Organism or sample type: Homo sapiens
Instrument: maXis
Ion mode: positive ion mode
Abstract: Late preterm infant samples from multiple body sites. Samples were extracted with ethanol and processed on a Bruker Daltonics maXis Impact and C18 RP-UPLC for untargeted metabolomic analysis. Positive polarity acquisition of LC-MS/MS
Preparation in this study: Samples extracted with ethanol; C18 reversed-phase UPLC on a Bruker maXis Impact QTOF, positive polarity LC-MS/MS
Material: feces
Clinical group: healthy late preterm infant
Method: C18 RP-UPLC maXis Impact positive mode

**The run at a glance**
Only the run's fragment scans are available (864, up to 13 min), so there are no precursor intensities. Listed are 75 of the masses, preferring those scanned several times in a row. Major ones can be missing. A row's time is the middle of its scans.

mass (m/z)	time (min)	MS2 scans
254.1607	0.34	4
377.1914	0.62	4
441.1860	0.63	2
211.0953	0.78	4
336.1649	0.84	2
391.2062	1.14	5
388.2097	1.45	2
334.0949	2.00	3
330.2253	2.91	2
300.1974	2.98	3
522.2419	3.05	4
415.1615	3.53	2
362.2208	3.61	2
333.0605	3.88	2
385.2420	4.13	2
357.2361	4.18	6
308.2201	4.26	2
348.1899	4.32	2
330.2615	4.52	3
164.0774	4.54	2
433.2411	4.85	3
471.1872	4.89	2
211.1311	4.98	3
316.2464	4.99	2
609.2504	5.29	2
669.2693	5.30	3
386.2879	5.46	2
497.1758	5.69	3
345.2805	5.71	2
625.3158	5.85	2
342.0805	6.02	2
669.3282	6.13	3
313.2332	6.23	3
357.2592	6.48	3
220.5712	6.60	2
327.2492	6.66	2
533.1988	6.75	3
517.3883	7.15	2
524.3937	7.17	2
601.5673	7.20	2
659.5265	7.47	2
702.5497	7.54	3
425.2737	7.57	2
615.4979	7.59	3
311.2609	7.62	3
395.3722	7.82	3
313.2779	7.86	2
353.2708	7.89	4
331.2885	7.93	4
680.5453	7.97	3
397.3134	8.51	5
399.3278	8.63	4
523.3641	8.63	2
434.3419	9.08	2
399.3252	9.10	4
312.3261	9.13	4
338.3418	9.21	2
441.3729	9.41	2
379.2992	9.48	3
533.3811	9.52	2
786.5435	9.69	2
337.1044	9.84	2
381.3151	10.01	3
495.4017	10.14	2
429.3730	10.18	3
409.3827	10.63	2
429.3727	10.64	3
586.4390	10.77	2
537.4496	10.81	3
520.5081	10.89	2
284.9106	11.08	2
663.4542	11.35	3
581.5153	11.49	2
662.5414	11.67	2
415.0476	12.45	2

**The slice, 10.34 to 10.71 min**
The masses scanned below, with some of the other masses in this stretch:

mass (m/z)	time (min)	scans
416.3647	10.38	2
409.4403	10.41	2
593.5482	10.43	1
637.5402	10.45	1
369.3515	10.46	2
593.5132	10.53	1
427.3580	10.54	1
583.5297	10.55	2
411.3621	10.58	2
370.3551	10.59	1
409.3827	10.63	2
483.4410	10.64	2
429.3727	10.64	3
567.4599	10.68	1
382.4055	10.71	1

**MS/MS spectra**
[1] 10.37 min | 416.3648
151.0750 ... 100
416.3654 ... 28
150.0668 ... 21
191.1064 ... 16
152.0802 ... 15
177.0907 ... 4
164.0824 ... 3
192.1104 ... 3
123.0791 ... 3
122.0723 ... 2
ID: Tentative formulas, best first: C26H46N3O+, score 0.10. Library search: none.

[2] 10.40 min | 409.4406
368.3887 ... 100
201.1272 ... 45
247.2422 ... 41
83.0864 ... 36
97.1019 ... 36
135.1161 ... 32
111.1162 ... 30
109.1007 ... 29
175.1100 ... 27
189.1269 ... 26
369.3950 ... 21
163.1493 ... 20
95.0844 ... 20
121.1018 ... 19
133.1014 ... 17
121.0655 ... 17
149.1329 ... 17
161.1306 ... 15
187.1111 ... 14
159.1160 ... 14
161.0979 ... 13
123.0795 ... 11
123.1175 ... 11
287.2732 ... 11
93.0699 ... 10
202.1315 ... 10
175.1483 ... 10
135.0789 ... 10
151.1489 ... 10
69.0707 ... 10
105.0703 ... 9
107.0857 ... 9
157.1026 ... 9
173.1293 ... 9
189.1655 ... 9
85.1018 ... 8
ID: Small ions: 151.1489 C11H19+, 149.1329 C11H17+, 123.1175 C9H15+, 121.1018 C9H13+, 111.1162 C8H15+, 107.0857 C8H11+, 97.1019 C7H13+, 93.0699 C7H9+, 85.1018 C6H13+, 83.0864 C6H11+, 69.0707 C5H9+. No formula scored well. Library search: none.

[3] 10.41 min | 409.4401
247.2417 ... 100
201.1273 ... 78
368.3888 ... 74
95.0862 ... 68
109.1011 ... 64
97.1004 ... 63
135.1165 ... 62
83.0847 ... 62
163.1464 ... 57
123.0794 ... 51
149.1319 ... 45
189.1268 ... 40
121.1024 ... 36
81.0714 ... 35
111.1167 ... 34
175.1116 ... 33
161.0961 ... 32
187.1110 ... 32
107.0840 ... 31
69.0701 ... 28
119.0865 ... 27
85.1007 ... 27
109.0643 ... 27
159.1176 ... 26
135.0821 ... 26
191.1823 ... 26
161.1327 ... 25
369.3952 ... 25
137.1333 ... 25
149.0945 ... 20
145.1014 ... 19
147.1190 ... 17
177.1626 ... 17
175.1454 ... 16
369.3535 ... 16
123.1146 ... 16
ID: Small ions: 137.1333 C10H17+, 121.1024 C9H13+, 111.1167 C8H15+, 109.1011 C8H13+, 97.1004 C7H13+, 95.0862 C7H11+, 85.1007 C6H13+, 83.0847 C6H11+, 69.0701 C5H9+. No formula scored well. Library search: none.

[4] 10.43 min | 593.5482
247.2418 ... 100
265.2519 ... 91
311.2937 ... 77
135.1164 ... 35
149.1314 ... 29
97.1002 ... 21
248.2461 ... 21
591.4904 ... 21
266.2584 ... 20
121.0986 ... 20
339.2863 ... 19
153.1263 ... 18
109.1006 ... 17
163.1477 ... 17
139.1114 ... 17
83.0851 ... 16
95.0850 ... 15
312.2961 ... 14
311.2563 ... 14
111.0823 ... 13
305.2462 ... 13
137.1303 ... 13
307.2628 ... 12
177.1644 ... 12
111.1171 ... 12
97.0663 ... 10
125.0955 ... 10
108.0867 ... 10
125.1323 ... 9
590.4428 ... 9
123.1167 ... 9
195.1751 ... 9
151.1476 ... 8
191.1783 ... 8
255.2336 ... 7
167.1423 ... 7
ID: The ion is C38H73O4+. Likely class: Fatty Acyls.
Assigned peaks:
- 83.0851 C6H11+
- 95.0850 C7H11+
- 97.1002 C7H13+
- 109.1006 C8H13+
- 111.1171 C8H15+
- 123.1167 C9H15+
- 125.0955 C8H13O+
- 125.1323 C9H17+
- 135.1164 C10H15+
- 137.1303 C10H17+
- 139.1114 C9H15O+
- 149.1314 C11H17+
- 151.1476 C11H19+
- 153.1263 C10H17O+
- 163.1477 C12H19+
- 167.1423 C11H19O+
- 177.1644 C13H21+
- 191.1783 C14H23+
- 195.1751 C13H23O+
- 247.2418 C18H31+
- 265.2519 C18H33O+
- 305.2462 C20H33O2+
- 307.2628 C20H35O2+
- 311.2563 C19H35O3+
- 311.2937 C20H39O2+
- 339.2863 C21H39O3+

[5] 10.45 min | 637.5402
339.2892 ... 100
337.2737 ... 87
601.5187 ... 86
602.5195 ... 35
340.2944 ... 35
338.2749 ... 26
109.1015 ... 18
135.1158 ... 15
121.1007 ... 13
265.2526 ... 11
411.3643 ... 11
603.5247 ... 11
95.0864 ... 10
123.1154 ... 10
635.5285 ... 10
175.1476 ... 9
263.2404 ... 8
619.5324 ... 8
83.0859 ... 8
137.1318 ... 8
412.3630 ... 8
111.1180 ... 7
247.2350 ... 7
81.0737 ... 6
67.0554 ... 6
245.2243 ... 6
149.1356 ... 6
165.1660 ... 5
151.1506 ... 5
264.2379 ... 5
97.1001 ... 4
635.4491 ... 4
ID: Best ion formula, uncertain: C39H73O6+.
Assigned peaks:
- 67.0554 C5H7+
- 83.0859 C6H11+
- 95.0864 C7H11+
- 97.1001 C7H13+
- 109.1015 C8H13+
- 111.1180 C8H15+
- 121.1007 C9H13+
- 123.1154 C9H15+
- 135.1158 C10H15+
- 137.1318 C10H17+
- 175.1476 C13H19+
- 245.2243 C18H29+
- 265.2526 C18H33O+
- 337.2737 C21H37O3+
- 339.2892 C21H39O3+
- 601.5187 C39H69O4+ (2 H2O lost)
- 619.5324 C39H71O5+ (H2O lost)

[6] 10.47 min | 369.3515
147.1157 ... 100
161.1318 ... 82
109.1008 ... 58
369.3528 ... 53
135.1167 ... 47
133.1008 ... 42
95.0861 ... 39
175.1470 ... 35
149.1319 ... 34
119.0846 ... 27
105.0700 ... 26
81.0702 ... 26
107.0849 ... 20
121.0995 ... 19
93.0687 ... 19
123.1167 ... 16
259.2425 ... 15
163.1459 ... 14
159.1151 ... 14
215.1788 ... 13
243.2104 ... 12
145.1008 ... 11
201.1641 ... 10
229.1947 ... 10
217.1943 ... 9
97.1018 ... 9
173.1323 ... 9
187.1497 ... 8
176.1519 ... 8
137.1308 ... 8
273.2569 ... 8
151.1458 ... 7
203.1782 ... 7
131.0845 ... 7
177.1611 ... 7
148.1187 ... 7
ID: The ion is C27H45+.
Assigned peaks:
- 81.0702 C6H9+
- 93.0687 C7H9+
- 95.0861 C7H11+
- 97.1018 C7H13+
- 105.0700 C8H9+
- 107.0849 C8H11+
- 109.1008 C8H13+
- 119.0846 C9H11+
- 121.0995 C9H13+
- 123.1167 C9H15+
- 131.0845 C10H11+
- 133.1008 C10H13+
- 135.1167 C10H15+
- 137.1308 C10H17+
- 145.1008 C11H13+
- 147.1157 C11H15+
- 149.1319 C11H17+
- 151.1458 C11H19+
- 159.1151 C12H15+
- 161.1318 C12H17+
- 163.1459 C12H19+
- 173.1323 C13H17+
- 175.1470 C13H19+
- 177.1611 C13H21+
- 201.1641 C15H21+
- 203.1782 C15H23+
- 215.1788 C16H23+
- 217.1943 C16H25+
- 229.1947 C17H25+
- 243.2104 C18H27+
- 259.2425 C19H31+
- 273.2569 C20H33+ (C7H12 lost)
- 369.3528 C27H45+ precursor

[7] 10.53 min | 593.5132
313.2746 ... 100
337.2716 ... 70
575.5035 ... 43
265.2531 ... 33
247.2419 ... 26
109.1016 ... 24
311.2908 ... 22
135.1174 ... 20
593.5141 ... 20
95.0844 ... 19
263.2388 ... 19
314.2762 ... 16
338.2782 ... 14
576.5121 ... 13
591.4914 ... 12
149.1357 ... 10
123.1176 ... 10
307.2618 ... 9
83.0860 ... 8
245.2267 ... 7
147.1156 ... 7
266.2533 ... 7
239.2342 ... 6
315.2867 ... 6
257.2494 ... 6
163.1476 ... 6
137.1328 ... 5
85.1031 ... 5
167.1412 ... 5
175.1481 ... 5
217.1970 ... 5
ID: Ion C37H69O5+, likely [M+H]+ of C37H68O5; structure open.
Assigned peaks:
- 83.0860 C6H11+
- 95.0844 C7H11+
- 109.1016 C8H13+
- 123.1176 C9H15+
- 135.1174 C10H15+
- 137.1328 C10H17+
- 147.1156 C11H15+
- 163.1476 C12H19+
- 167.1412 C11H19O+
- 175.1481 C13H19+
- 239.2342 C16H31O+
- 245.2267 C18H29+
- 247.2419 C18H31+
- 265.2531 C18H33O+
- 307.2618 C20H35O2+
- 311.2908 C20H39O2+
- 313.2746 C19H37O3+
- 315.2867 C19H39O3+
- 337.2716 C21H37O3+
- 575.5035 C37H67O4+ (H2O lost)
- 593.5141 C37H69O5+ precursor

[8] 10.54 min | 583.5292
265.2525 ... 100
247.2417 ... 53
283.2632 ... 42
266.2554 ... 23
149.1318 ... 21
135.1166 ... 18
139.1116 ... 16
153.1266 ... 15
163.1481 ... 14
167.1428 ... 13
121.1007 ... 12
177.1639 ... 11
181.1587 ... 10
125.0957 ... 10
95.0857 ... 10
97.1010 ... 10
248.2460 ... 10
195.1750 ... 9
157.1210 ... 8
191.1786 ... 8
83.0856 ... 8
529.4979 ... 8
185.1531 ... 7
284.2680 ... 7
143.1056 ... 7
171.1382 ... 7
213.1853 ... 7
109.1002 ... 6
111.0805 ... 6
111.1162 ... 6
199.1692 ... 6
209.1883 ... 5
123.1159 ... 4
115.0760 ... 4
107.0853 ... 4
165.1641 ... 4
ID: Ion C36H71O5+, likely [M+H]+ of C36H70O5; structure open.
Ranked candidates for C36H70O5 [M+H]+:
- 12-(12-hydroxyoctadecanoyloxy)octadecanoic acid, CCCCCCC(O)CCCCCCCCCCC(=O)OC(CCCCCC)CCCCCCCCCCC(=O)O: 13%
- 12-(7-hydroxyoctadecanoyloxy)octadecanoic acid, CCCCCCCCCCCC(O)CCCCCC(=O)OC(CCCCCC)CCCCCCCCCCC(=O)O: 6%
- other: 81%
Assigned peaks:
- 83.0856 C6H11+
- 95.0857 C7H11+
- 97.1010 C7H13+
- 107.0853 C8H11+
- 109.1002 C8H13+
- 111.0805 C7H11O+
- 111.1162 C8H15+
- 115.0760 C6H11O2+
- 121.1007 C9H13+
- 123.1159 C9H15+
- 125.0957 C8H13O+
- 135.1166 C10H15+
- 139.1116 C9H15O+
- 143.1056 C8H15O2+
- 149.1318 C11H17+
- 153.1266 C10H17O+
- 157.1210 C9H17O2+
- 163.1481 C12H19+
- 165.1641 C12H21+
- 167.1428 C11H19O+
- 171.1382 C10H19O2+
- 177.1639 C13H21+
- 181.1587 C12H21O+
- 185.1531 C11H21O2+
- 191.1786 C14H23+
- 195.1750 C13H23O+
- 199.1692 C12H23O2+
- 209.1883 C14H25O+
- 213.1853 C13H25O2+
- 247.2417 C18H31+
- 265.2525 C18H33O+
- 283.2632 C18H35O2+
- 529.4979 C36H65O2+ (3 H2O lost)

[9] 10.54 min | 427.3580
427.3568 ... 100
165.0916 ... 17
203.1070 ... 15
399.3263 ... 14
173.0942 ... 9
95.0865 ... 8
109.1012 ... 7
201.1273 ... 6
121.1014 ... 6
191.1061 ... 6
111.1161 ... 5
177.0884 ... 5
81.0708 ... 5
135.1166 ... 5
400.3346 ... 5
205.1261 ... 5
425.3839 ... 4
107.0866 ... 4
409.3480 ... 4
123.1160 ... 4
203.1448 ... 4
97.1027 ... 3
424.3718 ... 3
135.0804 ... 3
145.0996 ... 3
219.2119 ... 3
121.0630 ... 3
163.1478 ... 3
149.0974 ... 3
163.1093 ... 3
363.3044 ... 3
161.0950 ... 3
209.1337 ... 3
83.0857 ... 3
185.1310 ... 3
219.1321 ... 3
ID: Best ion formula, uncertain: C29H47O2+. This scan alone may not settle the call.
Ranked candidates for C29H46O2 [M+H]+:
- CC(C)=CCCC(C)=CCCC(C)CCCC1(C)CCc2c(C)c(O)c(C)c(C)c2O1: 34%
- other: 66%
Assigned peaks:
- 81.0708 C6H9+
- 83.0857 C6H11+
- 95.0865 C7H11+
- 107.0866 C8H11+
- 109.1012 C8H13+
- 111.1161 C8H15+
- 121.0630 C8H9O+
- 121.1014 C9H13+
- 123.1160 C9H15+
- 135.0804 C9H11O+
- 135.1166 C10H15+
- 145.0996 C11H13+
- 161.0950 C11H13O+
- 163.1093 C11H15O+
- 163.1478 C12H19+
- 165.0916 C10H13O2+
- 173.0942 C12H13O+
- 177.0884 C11H13O2+
- 185.1310 C14H17+
- 191.1061 C12H15O2+
- 201.1273 C14H17O+
- 203.1070 C13H15O2+
- 209.1337 C16H17+
- 219.2119 C16H27+
- 363.3044 C27H39+
- 399.3263 C27H43O2+ (C2H4 lost)
- 409.3480 C29H45O+ (H2O lost)
- 427.3568 C29H47O2+ precursor

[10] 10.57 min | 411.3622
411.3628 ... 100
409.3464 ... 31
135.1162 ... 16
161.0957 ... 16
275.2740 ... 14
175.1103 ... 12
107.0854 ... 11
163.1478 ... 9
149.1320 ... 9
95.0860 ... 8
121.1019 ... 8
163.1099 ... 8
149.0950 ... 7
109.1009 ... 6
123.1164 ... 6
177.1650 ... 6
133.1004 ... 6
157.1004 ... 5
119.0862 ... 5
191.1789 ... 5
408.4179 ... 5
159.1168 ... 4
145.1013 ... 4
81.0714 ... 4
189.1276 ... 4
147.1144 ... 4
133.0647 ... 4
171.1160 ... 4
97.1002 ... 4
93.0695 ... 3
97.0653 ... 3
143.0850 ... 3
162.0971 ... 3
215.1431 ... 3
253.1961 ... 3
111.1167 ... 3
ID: Ion C29H47O+, likely [M+H]+ of C29H46O; structure open. This scan alone may not settle the call.
Ranked candidates for C29H46O [M+H]+:
- Stigmasta-4,6-dien-3-one, CCC(CCC(C)C1CCC2C3C=CC4=CC(=O)CCC4(C)C3CCC12C)C(C)C: 32%
- Stigmasta-3,5-dien-7-one, CCC(CCC(C)C1CCC2C3C(=O)C=C4C=CCCC4(C)C3CCC12C)C(C)C: 6%
- other: 62%
Assigned peaks:
- 93.0695 C7H9+
- 95.0860 C7H11+
- 97.0653 C6H9O+
- 97.1002 C7H13+
- 107.0854 C8H11+
- 109.1009 C8H13+
- 111.1167 C8H15+
- 119.0862 C9H11+
- 121.1019 C9H13+
- 123.1164 C9H15+
- 133.0647 C9H9O+
- 133.1004 C10H13+
- 135.1162 C10H15+
- 143.0850 C11H11+
- 145.1013 C11H13+
- 147.1144 C11H15+
- 149.0950 C10H13O+
- 149.1320 C11H17+
- 157.1004 C12H13+
- 159.1168 C12H15+
- 161.0957 C11H13O+
- 163.1099 C11H15O+
- 163.1478 C12H19+
- 171.1160 C13H15+
- 175.1103 C12H15O+
- 189.1276 C13H17O+
- 191.1789 C14H23+
- 215.1431 C15H19O+
- 253.1961 C19H25+
- 275.2740 C20H35+
- 411.3628 C29H47O+ precursor

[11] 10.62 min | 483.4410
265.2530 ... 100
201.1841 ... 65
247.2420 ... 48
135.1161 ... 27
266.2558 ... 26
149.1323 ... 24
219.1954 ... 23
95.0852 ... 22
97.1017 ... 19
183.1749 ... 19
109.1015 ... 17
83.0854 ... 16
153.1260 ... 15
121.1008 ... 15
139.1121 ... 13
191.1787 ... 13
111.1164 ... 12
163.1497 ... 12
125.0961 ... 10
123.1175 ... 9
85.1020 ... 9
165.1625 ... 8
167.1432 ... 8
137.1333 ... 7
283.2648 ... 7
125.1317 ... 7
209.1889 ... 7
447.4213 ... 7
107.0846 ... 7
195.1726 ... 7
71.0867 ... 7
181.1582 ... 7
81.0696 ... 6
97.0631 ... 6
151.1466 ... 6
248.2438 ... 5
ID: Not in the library, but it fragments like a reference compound (CCCCCCCCCCCCCCCCCCCC(OC(=O)CCCCCCCCCCC)C(=O)O) offset by -42.0470 = -C3H6. So [M+H]+ of C30H58O4. The link is tentative.
Assigned peaks:
- 107.0846 C8H11+
- 109.1015 C8H13+
- 111.1164 C8H15+
- 121.1008 C9H13+
- 123.1175 C9H15+
- 125.0961 C8H13O+
- 135.1161 C10H15+
- 139.1121 C9H15O+
- 149.1323 C11H17+
- 151.1466 C11H19+
- 153.1260 C10H17O+
- 165.1625 C12H21+
- 167.1432 C11H19O+
- 181.1582 C12H21O+
- 191.1787 C14H23+
- 195.1726 C13H23O+
- 201.1841 C12H25O2+
- 209.1889 C14H25O+
- 219.1954 C12H27O3+
- 247.2420 C18H31+
- 265.2530 C18H33O+
- 283.2648 C18H35O2+

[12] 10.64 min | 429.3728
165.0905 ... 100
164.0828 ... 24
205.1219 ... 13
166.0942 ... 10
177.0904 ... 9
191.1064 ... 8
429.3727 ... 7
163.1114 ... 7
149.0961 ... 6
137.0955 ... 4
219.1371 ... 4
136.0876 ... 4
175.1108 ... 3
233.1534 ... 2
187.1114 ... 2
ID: Ion C29H49O2+, likely [M+H]+ of C29H48O2; structure open. Likely class: Prenol lipids.
Assigned peaks:
- 137.0955 C9H13O+
- 149.0961 C10H13O+
- 163.1114 C11H15O+
- 165.0905 C10H13O2+
- 177.0904 C11H13O2+
- 191.1064 C12H15O2+
- 205.1219 C13H17O2+
- 219.1371 C14H19O2+
- 429.3727 C29H49O2+ precursor

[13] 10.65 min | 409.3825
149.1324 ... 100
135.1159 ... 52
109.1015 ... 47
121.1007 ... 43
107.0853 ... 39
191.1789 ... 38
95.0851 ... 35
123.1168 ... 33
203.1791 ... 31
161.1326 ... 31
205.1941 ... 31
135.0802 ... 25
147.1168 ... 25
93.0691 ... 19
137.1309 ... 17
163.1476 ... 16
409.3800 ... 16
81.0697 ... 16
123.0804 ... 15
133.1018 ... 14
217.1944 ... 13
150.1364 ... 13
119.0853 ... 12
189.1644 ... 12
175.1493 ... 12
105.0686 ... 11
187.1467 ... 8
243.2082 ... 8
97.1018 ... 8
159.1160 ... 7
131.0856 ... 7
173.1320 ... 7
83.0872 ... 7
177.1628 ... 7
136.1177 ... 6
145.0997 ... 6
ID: The ion is C30H49+.
Assigned peaks:
- 81.0697 C6H9+
- 93.0691 C7H9+
- 95.0851 C7H11+
- 97.1018 C7H13+
- 105.0686 C8H9+
- 107.0853 C8H11+
- 109.1015 C8H13+
- 119.0853 C9H11+
- 121.1007 C9H13+
- 123.1168 C9H15+
- 131.0856 C10H11+
- 133.1018 C10H13+
- 135.1159 C10H15+
- 137.1309 C10H17+
- 145.0997 C11H13+
- 147.1168 C11H15+
- 149.1324 C11H17+
- 159.1160 C12H15+
- 161.1326 C12H17+
- 163.1476 C12H19+
- 173.1320 C13H17+
- 177.1628 C13H21+
- 187.1467 C14H19+
- 189.1644 C14H21+
- 191.1789 C14H23+
- 203.1791 C15H23+
- 205.1941 C15H25+
- 217.1944 C16H25+
- 243.2082 C18H27+
- 409.3800 C30H49+ precursor

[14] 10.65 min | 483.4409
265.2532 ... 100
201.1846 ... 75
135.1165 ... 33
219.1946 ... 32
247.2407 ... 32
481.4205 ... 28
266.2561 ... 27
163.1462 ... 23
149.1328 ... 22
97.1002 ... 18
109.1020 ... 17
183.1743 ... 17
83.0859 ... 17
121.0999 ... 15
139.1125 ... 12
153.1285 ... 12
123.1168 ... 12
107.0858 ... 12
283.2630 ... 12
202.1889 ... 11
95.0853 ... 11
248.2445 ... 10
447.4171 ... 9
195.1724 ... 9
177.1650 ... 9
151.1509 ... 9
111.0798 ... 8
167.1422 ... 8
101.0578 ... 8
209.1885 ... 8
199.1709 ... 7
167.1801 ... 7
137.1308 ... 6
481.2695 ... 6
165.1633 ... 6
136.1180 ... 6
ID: Ion C30H59O4+, likely [M+H]+ of C30H58O4; structure open. Likely class: Fatty Acyls. This scan alone may not settle the call.
Ranked candidates for C30H58O4 [M+H]+:
- 10-dodecanoyloxyoctadecanoic acid, CCCCCCCCCCCC(=O)OC(CCCCCCCC)CCCCCCCCC(=O)O: 15%
- 12-dodecanoyloxyoctadecanoic acid, CCCCCCCCCCCC(=O)OC(CCCCCC)CCCCCCCCCCC(=O)O: 7%
- 11-dodecanoyloxyoctadecanoic acid, CCCCCCCCCCCC(=O)OC(CCCCCCC)CCCCCCCCCC(=O)O: 4%
- FAHFA 30:0, CCCCCCCCCCCC(=O)OC(CCCCCCCCC)CCCCCCCC(=O)O: 3%
- 13-dodecanoyloxyoctadecanoic acid, CCCCCCCCCCCC(=O)OC(CCCCC)CCCCCCCCCCCC(=O)O: 3%
- other: 68%
Assigned peaks:
- 83.0859 C6H11+
- 95.0853 C7H11+
- 97.1002 C7H13+
- 101.0578 C5H9O2+
- 107.0858 C8H11+
- 109.1020 C8H13+
- 111.0798 C7H11O+
- 121.0999 C9H13+
- 123.1168 C9H15+
- 135.1165 C10H15+
- 137.1308 C10H17+
- 139.1125 C9H15O+
- 149.1328 C11H17+
- 153.1285 C10H17O+
- 163.1462 C12H19+
- 165.1633 C12H21+
- 167.1422 C11H19O+
- 167.1801 C12H23+
- 183.1743 C12H23O+
- 195.1724 C13H23O+
- 201.1846 C12H25O2+
- 209.1885 C14H25O+
- 219.1946 C12H27O3+
- 247.2407 C18H31+
- 265.2532 C18H33O+
- 283.2630 C18H35O2+
- 447.4171 C30H55O2+ (2 H2O lost)

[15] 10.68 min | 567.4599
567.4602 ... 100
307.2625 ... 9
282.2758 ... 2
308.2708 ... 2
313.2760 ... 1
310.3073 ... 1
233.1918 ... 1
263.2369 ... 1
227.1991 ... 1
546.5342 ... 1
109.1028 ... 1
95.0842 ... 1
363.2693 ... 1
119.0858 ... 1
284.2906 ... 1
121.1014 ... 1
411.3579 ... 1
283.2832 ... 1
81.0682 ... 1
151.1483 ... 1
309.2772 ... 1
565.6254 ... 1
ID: Small ions: 151.1483 C11H19+, 121.1014 C9H13+. No formula scored well. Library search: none.

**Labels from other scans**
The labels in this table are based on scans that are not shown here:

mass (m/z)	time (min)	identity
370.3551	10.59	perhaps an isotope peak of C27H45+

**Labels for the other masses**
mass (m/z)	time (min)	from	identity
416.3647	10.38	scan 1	unlabelled
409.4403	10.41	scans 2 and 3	unlabelled
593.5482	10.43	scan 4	C38H73O4+
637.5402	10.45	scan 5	tentatively C39H73O6+
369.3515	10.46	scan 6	C27H45+
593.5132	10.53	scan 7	probably C37H68O5 [M+H]+
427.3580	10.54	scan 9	tentatively C29H47O2+
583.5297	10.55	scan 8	probably C36H70O5 [M+H]+
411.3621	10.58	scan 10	probably C29H46O [M+H]+
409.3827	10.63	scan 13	C30H49+
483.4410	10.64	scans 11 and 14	probably C30H58O4 [M+H]+
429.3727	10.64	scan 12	probably C29H48O2 [M+H]+
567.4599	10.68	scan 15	unlabelled
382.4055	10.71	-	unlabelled